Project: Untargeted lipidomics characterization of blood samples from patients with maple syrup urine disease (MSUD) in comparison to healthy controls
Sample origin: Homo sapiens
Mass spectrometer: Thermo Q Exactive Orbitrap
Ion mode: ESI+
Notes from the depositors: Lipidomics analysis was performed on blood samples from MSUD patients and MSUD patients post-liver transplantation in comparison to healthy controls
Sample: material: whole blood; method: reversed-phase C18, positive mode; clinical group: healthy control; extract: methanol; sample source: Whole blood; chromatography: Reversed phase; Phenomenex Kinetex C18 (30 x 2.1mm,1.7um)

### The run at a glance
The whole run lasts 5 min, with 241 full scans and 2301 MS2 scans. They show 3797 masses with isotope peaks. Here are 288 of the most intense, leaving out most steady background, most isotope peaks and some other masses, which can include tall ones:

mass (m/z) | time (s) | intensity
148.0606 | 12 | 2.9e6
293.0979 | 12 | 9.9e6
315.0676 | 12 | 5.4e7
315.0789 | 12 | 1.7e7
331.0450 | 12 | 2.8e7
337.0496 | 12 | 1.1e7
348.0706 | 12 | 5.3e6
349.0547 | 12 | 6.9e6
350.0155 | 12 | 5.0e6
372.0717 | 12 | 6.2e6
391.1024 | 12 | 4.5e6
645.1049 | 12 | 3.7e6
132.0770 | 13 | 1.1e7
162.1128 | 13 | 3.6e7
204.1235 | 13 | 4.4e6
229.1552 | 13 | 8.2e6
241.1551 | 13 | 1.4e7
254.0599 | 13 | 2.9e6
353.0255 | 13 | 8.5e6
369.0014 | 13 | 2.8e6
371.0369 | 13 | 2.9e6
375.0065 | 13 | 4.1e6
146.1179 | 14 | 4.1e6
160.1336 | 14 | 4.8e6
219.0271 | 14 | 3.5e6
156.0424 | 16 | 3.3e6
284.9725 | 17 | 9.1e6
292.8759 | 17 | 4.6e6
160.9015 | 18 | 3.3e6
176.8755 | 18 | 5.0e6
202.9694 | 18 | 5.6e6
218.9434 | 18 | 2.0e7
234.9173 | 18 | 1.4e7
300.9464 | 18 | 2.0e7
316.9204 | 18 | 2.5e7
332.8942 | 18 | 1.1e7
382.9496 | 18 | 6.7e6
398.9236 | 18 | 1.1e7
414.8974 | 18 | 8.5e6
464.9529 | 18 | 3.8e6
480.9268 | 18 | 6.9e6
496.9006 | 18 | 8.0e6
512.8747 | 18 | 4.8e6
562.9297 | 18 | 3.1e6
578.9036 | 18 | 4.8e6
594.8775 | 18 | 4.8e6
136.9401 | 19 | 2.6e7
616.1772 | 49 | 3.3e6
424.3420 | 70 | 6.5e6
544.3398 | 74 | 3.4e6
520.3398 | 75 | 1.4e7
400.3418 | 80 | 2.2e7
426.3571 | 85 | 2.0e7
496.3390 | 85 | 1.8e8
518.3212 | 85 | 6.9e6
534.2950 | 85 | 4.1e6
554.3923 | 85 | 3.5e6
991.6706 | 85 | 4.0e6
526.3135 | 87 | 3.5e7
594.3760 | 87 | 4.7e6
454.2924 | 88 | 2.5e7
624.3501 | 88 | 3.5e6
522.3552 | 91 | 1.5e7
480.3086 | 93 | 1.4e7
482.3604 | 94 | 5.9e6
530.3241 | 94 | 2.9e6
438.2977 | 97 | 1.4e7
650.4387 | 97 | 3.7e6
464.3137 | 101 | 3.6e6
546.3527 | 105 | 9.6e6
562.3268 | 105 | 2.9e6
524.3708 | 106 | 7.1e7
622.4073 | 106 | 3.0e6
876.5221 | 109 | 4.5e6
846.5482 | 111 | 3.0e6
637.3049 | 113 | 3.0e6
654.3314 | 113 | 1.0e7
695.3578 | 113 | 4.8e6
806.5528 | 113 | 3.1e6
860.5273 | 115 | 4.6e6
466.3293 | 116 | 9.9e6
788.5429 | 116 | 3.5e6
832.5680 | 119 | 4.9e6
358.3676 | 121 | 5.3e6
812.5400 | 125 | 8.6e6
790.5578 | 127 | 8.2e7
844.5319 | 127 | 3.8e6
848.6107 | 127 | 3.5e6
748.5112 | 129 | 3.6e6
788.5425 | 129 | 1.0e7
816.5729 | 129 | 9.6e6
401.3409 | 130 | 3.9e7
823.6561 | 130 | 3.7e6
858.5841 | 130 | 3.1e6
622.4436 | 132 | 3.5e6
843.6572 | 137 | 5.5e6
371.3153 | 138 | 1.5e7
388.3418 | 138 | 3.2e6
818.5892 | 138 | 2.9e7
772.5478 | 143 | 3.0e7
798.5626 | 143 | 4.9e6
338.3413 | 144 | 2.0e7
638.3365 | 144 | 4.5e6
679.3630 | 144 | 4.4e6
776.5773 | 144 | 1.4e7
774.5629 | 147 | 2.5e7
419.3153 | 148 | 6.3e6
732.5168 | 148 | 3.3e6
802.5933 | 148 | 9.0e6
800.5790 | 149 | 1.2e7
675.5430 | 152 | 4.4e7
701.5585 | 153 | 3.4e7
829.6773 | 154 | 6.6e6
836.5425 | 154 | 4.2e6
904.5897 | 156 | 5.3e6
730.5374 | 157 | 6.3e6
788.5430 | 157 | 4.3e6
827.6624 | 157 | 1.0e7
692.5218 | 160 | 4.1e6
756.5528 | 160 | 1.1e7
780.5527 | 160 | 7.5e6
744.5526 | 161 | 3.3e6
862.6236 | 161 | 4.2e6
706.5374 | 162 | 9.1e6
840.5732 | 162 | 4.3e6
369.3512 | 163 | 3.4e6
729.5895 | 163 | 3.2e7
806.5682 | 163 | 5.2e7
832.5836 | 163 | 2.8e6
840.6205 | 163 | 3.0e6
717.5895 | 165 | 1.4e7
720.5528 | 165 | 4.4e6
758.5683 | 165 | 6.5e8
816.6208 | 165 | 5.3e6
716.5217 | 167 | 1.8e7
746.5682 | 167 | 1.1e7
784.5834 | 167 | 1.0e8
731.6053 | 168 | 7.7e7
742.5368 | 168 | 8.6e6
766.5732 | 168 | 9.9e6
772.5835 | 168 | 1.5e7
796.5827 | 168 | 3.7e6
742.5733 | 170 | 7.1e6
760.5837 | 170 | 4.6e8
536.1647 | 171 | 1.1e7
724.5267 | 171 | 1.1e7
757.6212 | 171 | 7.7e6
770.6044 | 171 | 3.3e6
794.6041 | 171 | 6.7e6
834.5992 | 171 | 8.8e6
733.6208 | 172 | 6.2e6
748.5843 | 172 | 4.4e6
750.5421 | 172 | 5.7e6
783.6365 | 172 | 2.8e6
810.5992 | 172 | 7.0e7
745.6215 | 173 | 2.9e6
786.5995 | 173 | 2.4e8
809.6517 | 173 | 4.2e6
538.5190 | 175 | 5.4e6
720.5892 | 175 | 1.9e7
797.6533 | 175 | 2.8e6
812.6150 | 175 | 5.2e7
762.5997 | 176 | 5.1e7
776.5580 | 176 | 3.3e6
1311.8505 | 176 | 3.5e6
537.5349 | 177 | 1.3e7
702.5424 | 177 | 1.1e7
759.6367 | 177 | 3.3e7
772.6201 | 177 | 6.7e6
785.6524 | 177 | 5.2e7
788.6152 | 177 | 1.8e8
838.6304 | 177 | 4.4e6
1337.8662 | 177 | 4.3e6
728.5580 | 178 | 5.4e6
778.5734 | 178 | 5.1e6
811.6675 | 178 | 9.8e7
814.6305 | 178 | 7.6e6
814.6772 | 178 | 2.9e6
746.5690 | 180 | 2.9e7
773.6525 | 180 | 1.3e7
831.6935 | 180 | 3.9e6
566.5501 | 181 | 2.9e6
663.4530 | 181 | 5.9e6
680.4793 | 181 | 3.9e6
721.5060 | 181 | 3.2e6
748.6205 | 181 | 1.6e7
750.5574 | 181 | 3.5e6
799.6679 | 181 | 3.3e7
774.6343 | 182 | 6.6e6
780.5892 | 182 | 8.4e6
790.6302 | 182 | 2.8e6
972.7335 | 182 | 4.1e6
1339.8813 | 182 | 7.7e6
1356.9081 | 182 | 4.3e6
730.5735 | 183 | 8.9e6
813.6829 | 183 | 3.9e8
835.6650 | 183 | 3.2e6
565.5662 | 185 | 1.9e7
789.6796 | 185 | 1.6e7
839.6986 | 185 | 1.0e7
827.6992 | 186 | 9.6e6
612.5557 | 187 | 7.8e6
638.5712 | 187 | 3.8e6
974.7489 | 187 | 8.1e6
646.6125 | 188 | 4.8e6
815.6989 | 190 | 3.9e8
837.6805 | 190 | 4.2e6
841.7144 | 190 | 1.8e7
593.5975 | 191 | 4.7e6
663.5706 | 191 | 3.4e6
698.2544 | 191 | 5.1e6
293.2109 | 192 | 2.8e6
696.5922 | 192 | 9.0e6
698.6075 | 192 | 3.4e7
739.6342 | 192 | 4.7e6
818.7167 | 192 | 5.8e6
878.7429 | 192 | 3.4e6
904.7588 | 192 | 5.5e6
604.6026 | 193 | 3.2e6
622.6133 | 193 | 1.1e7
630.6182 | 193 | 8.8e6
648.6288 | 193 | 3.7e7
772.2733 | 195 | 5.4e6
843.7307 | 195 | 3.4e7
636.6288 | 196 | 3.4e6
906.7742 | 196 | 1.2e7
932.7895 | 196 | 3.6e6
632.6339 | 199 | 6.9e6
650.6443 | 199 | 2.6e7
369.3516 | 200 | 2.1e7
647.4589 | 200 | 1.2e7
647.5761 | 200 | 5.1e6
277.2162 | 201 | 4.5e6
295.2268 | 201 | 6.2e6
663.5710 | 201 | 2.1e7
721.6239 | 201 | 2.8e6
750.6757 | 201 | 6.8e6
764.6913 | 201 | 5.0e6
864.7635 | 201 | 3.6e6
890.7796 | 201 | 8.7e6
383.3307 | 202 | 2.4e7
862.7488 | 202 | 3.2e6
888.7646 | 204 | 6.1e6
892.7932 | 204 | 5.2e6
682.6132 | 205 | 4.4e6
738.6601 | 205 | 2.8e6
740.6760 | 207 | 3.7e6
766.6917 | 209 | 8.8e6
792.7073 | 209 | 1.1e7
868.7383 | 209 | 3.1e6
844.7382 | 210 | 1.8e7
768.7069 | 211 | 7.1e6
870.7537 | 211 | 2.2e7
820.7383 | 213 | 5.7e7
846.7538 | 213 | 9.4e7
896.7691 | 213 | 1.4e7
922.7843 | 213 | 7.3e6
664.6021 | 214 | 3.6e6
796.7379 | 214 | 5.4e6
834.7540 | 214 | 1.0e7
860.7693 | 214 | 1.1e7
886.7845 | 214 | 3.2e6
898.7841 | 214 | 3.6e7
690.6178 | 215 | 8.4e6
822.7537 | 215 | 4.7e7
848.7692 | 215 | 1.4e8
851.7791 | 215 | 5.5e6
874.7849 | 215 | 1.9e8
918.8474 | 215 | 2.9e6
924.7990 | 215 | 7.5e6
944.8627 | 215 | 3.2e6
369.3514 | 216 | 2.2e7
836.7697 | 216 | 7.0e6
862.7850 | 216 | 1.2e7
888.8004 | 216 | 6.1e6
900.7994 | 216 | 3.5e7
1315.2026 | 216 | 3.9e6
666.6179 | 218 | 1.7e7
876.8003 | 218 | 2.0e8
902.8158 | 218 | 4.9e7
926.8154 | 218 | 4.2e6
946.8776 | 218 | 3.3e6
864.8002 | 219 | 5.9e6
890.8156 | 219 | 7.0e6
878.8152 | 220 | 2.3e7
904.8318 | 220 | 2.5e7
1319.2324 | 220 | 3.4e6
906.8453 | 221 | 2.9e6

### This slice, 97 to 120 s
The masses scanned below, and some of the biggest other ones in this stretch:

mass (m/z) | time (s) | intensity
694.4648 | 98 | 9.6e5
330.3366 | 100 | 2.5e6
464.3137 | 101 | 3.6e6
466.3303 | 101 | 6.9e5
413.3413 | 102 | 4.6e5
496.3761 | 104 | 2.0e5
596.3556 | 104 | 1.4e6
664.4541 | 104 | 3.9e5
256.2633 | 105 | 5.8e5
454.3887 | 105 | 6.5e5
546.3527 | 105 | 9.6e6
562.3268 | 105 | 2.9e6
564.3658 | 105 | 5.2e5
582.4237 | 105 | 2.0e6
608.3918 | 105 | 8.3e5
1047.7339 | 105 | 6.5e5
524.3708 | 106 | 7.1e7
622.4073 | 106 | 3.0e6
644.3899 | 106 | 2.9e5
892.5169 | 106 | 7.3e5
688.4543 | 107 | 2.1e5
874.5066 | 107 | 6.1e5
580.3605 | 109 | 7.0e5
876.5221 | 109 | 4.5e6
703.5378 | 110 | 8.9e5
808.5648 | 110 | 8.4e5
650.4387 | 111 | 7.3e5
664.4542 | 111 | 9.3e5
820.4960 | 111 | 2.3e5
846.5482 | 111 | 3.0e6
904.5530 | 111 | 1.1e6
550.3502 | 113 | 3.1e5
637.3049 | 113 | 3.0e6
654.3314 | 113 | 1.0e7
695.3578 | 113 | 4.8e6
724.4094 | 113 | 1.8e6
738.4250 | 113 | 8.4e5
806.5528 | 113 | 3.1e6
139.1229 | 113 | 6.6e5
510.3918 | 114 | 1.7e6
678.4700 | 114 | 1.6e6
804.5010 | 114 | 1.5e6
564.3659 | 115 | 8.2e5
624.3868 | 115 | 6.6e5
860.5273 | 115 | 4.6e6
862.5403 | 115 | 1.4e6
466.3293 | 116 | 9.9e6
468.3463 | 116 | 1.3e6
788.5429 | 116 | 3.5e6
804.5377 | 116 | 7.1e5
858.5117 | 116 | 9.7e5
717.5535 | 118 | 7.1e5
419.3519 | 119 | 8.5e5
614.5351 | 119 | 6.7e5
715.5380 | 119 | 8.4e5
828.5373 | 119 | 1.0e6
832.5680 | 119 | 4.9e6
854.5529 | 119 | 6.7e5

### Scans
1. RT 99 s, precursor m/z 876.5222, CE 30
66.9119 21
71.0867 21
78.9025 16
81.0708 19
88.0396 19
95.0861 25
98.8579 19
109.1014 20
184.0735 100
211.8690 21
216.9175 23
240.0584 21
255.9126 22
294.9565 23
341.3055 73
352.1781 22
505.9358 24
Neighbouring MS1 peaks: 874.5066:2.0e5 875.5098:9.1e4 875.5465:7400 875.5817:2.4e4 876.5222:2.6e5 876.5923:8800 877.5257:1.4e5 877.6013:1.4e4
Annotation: By mass alone: 109.1014 C8H13+, 95.0861 C7H11+, 88.0396 C3H6NO2+, 81.0708 C6H9+. No confident formula. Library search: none.

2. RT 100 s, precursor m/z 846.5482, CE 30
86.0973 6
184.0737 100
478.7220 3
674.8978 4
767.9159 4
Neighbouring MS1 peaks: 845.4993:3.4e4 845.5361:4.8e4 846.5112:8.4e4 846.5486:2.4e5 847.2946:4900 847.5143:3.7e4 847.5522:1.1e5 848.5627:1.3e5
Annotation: C44H81NO12P+; most likely C44H80NO12P as [M+H]+. No structure assigned. Estimated probability 0.73.
Assigned peaks: 86.0973 C5H12N+ | 184.0737 C5H15NO4P+
Possible structures for C44H80NO12P [M+H]+ (probability): CCCCCCC=CCCCCCCCC(=O)OC(COC(=O)CCCCC(=O)CC1C(O)CC(O)C1C=CC(O)CCCCC)COP(=O)([O-])OCC[N+](C)(C)C 0.10 | CCCCCCC=CCCCCCCCC(=O)OCC(COP(=O)([O-])OCC[N+](C)(C)C)OC(=O)CCCCC(=O)CC1C(O)CC(O)C1C=CC(O)CCCCC 0.05 | CCCCCCCCCCCCCCCC(=O)OCC(COP(=O)([O-])OCC[N+](C)(C)C)OC(=O)CCCC=CCC1C2CC(OO2)C1C=CC(CCCCC)OO 0.04 | CCCCCCC=CCCCCCCCC(=O)OCC(COP(=O)([O-])OCC[N+](C)(C)C)OC(=O)CCCC=CCC1C(O)CC(O)OC1C=CC(O)CCCCC 0.03 | other 0.78

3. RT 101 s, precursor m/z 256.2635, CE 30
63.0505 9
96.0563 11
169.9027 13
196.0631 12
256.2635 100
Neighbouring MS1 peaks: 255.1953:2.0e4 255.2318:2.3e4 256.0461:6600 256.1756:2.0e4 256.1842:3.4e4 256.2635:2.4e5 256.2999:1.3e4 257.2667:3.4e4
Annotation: Tentative composition C16H34NO+.

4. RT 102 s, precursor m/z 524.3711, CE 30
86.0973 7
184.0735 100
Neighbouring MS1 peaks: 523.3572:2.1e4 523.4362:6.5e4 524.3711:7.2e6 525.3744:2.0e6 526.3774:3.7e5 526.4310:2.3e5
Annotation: Ion formula C26H55NO7P+; adduct and structure open. Estimated probability 1.00. Likely class: Glycerophospholipids.
Assigned peaks: 86.0973 C5H12N+ | 184.0735 C5H15NO4P+

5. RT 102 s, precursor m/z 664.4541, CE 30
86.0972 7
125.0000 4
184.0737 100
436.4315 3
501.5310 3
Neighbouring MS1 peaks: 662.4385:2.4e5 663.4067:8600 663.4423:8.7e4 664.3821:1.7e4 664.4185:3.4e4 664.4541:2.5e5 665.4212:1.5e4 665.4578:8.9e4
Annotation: Probably PC 26:1;O, C34H66NO9P, as [M+H]+. Estimated probability 0.76.
Assigned peaks: 86.0972 C5H12N+ | 184.0737 C5H15NO4P+

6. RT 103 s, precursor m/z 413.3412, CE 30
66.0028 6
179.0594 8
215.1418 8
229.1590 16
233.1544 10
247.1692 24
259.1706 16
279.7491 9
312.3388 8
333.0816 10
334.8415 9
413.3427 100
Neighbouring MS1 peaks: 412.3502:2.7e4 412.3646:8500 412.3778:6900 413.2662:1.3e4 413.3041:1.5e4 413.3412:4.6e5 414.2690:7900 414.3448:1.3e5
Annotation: Tentative composition C28H45O2+. The call may need more than this one scan.

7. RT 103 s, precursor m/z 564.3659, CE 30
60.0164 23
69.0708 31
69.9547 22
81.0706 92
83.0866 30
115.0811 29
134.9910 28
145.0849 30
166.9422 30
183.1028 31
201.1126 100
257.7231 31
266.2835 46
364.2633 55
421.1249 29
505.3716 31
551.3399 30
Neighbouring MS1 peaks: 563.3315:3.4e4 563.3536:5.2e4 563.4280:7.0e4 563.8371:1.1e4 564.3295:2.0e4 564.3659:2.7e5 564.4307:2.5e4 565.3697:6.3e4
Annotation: Tentative composition C28H55NO8P+. Estimated probability 0.55.
Assigned peaks: 69.0708 C5H9+ | 81.0706 C6H9+ | 83.0866 C6H11+ | 183.1028 C10H15O3+ | 201.1126 C10H17O4+ | 364.2633 C18H39NO4P+
Possible structures for C28H54NO8P [M+H]+ (probability): CCCCCCCCCC=CCCCCCCCC(=O)NCCOP(=O)(O)OCC(O)COC(=O)CCC 0.10 | other 0.90

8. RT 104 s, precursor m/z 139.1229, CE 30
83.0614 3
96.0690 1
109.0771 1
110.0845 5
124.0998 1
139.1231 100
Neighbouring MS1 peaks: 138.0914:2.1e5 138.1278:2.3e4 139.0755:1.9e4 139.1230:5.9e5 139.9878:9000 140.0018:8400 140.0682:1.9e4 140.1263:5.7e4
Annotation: C8H15N2+; most likely C8H14N2 as [M+H]+. No structure assigned. Estimated probability 0.81.
Assigned peaks: 83.0614 C4H7N2+ | 109.0771 C6H9N2+ | 139.1231 C8H15N2+ (precursor)

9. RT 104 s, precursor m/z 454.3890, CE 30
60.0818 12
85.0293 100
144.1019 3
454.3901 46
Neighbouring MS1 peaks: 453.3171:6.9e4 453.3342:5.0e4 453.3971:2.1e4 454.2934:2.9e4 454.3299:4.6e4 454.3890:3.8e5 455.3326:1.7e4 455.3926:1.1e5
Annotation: Ion formula C27H52NO4+; adduct and structure open. Estimated probability 1.00. Likely class: Fatty Acyls.
Assigned peaks: 60.0818 C3H10N+ | 85.0293 C4H5O2+ | 454.3901 C27H52NO4+ (precursor)

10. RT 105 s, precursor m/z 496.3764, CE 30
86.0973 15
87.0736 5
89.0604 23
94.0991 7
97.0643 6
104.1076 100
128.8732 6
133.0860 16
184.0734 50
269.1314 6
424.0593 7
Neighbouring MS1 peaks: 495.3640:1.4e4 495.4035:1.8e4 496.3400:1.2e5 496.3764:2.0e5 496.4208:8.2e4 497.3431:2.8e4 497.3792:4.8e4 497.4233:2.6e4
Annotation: Probably LPC O-17:0, C25H54NO6P, as [M+H]+. Estimated probability 0.76. The spectrum may be mixed.
Assigned peaks: 86.0973 C5H12N+ | 104.1076 C5H14NO+ | 184.0734 C5H15NO4P+ | 269.1314 C14H22O3P+

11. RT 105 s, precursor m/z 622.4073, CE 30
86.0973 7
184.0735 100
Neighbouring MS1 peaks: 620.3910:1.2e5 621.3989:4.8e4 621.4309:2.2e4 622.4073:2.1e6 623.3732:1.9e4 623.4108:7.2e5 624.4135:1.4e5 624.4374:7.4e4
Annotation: C31H61NO9P+; most likely C31H61NO9P as [M]+. No structure assigned. Estimated probability 0.96. Likely class: Glycerophospholipids.
Assigned peaks: 86.0973 C5H12N+ | 184.0735 C5H15NO4P+

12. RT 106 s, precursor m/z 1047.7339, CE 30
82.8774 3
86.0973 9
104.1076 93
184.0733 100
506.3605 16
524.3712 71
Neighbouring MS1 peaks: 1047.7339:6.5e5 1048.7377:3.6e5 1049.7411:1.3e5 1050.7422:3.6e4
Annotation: Elutes with scan 4, and the two masses fit one molecule, C26H54NO7P, as [M+H]+ there and [2M+H]+ here. That would make the ion C52H109N2O14P2+.
Assigned peaks: 86.0973 C5H12N+ | 104.1076 C5H14NO+ | 184.0733 C5H15NO4P+

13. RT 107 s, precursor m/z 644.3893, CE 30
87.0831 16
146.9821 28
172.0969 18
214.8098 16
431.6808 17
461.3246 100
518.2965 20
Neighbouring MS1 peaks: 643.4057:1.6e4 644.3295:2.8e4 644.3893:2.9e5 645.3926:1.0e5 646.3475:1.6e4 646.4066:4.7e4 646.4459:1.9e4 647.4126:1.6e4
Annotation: Ion formula C31H60NNaO9P+; adduct and structure open. Estimated probability 0.98. Likely class: Glycerophospholipids. This scan alone may not settle the call.
Assigned peaks: 146.9821 C2H5NaO4P+ | 172.0969 C8H14NO3+ | 461.3246 C26H46NaO5+

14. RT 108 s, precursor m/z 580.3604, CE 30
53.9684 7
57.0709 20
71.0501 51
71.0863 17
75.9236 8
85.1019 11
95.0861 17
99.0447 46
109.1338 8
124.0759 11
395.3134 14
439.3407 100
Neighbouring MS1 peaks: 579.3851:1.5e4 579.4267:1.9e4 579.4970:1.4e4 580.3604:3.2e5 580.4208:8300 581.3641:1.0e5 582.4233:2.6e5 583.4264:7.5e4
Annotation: Ion formula C28H55NO9P+; adduct and structure open. Estimated probability 1.00. Likely class: Glycerophospholipids.
Assigned peaks: 57.0709 C4H9+ | 71.0501 C4H7O+ | 71.0863 C5H11+ | 85.1019 C6H13+ | 95.0861 C7H11+ | 99.0447 C5H7O2+ | 124.0759 C7H10NO+

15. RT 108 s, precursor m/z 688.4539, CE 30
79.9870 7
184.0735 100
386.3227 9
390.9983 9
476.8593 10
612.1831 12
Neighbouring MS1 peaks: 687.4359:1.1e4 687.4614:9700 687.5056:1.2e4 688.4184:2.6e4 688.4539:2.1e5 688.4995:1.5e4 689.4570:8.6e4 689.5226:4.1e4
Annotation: Probably PS 30:1, C36H68NO10P, as [M+H-H2O]+. Estimated probability 0.80.
Assigned peaks: 184.0735 C5H15NO4P+

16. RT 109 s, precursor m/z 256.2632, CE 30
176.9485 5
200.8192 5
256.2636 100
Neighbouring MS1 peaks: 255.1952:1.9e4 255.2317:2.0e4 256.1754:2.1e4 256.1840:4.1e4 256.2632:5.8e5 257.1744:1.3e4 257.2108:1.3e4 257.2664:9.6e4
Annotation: Ion formula C16H34NO+; adduct and structure open. This scan alone may not settle the call.

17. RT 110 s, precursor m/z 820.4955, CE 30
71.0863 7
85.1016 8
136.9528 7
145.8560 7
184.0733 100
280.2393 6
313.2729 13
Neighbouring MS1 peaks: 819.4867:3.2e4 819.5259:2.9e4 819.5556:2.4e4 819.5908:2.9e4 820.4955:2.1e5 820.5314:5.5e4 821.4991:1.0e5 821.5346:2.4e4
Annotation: By mass alone: 85.1016 C6H13+, 71.0863 C5H11+. No confident formula. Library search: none.

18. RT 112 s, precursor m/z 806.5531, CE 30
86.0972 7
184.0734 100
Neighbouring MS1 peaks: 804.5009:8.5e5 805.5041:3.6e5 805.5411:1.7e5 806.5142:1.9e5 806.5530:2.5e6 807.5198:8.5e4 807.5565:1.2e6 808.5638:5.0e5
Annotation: Ion formula C42H81NO11P+; adduct and structure open. Estimated probability 0.96. Likely class: Glycerophospholipids.
Assigned peaks: 86.0972 C5H12N+ | 184.0734 C5H15NO4P+

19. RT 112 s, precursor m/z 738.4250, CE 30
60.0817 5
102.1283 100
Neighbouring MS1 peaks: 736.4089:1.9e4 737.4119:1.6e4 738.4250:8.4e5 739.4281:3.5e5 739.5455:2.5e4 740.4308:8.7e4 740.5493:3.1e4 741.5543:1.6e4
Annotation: By mass alone: 102.1283 C6H16N+. Candidate ion formulas, none certain: C35H64NO15+, score 0.30. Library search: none.

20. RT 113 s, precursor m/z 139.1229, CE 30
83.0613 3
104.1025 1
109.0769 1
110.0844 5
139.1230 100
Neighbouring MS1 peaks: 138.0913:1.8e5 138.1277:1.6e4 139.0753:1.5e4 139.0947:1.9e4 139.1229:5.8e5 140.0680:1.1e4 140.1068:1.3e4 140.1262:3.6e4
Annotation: C8H15N2+; most likely C8H14N2 as [M+H]+. No structure assigned. Estimated probability 0.81.
Assigned peaks: 83.0613 C4H7N2+ | 109.0769 C6H9N2+ | 139.1230 C8H15N2+ (precursor)

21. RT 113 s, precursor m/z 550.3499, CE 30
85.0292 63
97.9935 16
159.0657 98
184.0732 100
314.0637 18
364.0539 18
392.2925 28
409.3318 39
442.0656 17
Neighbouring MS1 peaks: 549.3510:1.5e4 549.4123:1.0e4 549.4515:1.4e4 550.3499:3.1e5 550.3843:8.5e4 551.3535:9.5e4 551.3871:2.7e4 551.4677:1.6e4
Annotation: Ion formula C27H53NO8P+; adduct and structure open. Estimated probability 0.96. Likely class: Glycerophospholipids.
Assigned peaks: 85.0292 C4H5O2+ | 159.0657 C7H11O4+ | 409.3318 C25H45O4+

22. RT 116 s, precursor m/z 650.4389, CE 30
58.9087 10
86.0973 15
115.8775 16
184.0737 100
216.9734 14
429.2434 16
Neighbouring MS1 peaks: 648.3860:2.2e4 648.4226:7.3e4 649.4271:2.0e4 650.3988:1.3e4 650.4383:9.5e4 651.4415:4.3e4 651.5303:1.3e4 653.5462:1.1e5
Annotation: Probably PC 25:1;O, C33H64NO9P, as [M+H]+. Estimated probability 0.80.
Assigned peaks: 86.0973 C5H12N+ | 184.0737 C5H15NO4P+

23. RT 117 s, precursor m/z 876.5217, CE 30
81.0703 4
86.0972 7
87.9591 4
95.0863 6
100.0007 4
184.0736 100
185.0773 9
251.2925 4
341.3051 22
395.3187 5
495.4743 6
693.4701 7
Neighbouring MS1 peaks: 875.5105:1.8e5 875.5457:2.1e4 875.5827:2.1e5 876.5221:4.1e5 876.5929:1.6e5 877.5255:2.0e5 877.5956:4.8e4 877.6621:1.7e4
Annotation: By mass alone: 95.0863 C7H11+, 86.0972 C5H12N+. No confident formula. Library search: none.

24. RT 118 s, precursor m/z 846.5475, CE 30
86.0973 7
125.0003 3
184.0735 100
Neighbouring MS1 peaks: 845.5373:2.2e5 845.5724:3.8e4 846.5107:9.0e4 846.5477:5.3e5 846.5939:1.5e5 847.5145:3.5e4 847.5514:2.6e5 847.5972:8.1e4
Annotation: A weak lead: PC 36:4;O4, C44H80NO12P, [M+H]+. Estimated probability 0.50.
Assigned peaks: 86.0973 C5H12N+ | 184.0735 C5H15NO4P+

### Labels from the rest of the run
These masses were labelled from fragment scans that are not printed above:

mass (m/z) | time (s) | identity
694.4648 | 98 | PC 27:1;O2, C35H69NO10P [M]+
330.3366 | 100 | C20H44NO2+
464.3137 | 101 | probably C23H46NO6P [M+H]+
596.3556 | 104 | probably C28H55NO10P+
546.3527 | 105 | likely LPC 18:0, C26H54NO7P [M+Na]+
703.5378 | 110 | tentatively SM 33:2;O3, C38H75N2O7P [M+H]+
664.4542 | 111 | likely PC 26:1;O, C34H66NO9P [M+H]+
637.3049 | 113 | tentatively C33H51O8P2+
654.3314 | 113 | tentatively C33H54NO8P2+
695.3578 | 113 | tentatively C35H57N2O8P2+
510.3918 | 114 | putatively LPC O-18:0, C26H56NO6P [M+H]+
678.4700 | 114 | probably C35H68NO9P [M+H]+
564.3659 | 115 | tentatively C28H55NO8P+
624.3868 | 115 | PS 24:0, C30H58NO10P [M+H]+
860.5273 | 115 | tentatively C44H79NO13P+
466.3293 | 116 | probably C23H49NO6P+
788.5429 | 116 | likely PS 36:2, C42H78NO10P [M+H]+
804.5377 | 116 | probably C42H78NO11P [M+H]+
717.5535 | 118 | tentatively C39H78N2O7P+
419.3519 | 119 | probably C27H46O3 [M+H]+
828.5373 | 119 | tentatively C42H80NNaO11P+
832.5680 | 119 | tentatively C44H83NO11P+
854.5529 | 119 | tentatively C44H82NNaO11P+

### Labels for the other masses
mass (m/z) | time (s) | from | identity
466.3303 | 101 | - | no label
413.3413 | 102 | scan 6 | tentatively C28H45O2+
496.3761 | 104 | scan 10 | likely LPC O-17:0, C25H54NO6P [M+H]+ (the spectrum may be mixed)
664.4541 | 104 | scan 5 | likely PC 26:1;O, C34H66NO9P [M+H]+
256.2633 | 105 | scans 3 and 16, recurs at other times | tentatively C16H34NO+ (perhaps background, or a peak's tail)
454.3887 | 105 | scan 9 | C27H52NO4+
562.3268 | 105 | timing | probably [M+K]+ of the molecule that gives 546.3527 (likely LPC 18:0)
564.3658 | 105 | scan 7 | tentatively C28H55NO8P+
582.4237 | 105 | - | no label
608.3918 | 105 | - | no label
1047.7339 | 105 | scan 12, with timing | probably [2M+H]+ of the molecule that gives 546.3527 (likely LPC 18:0)
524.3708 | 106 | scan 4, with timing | probably [M+H]+ of the molecule that gives 546.3527 (likely LPC 18:0)
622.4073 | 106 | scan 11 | probably C31H61NO9P [M]+
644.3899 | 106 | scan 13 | probably C31H60NNaO9P+
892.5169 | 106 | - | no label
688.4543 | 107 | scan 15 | likely PS 30:1, C36H68NO10P [M+H-H2O]+
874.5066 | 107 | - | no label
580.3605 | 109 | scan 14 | C28H55NO9P+
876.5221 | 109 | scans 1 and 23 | no label
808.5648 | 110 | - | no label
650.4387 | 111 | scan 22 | likely PC 25:1;O, C33H64NO9P [M+H]+
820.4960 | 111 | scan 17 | no label
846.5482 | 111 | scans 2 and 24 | tentatively PC 36:4;O4, C44H80NO12P [M+H]+
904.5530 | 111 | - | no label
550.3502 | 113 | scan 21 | C27H53NO8P+
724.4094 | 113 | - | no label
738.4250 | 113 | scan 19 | no label
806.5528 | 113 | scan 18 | C42H81NO11P+
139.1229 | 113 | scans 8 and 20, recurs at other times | probably C8H14N2 [M+H]+ (perhaps background, or a peak's tail)
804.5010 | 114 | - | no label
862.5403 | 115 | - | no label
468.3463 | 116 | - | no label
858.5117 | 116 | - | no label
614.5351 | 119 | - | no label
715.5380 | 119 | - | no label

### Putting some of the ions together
- At 105 s, 4 masses probably come from one molecule, likely LPC 18:0 (C26H54NO7P): 546.3527 [M+Na]+, 524.3708 [M+H]+, 562.3268 [M+K]+ and 1047.7339 [2M+H]+.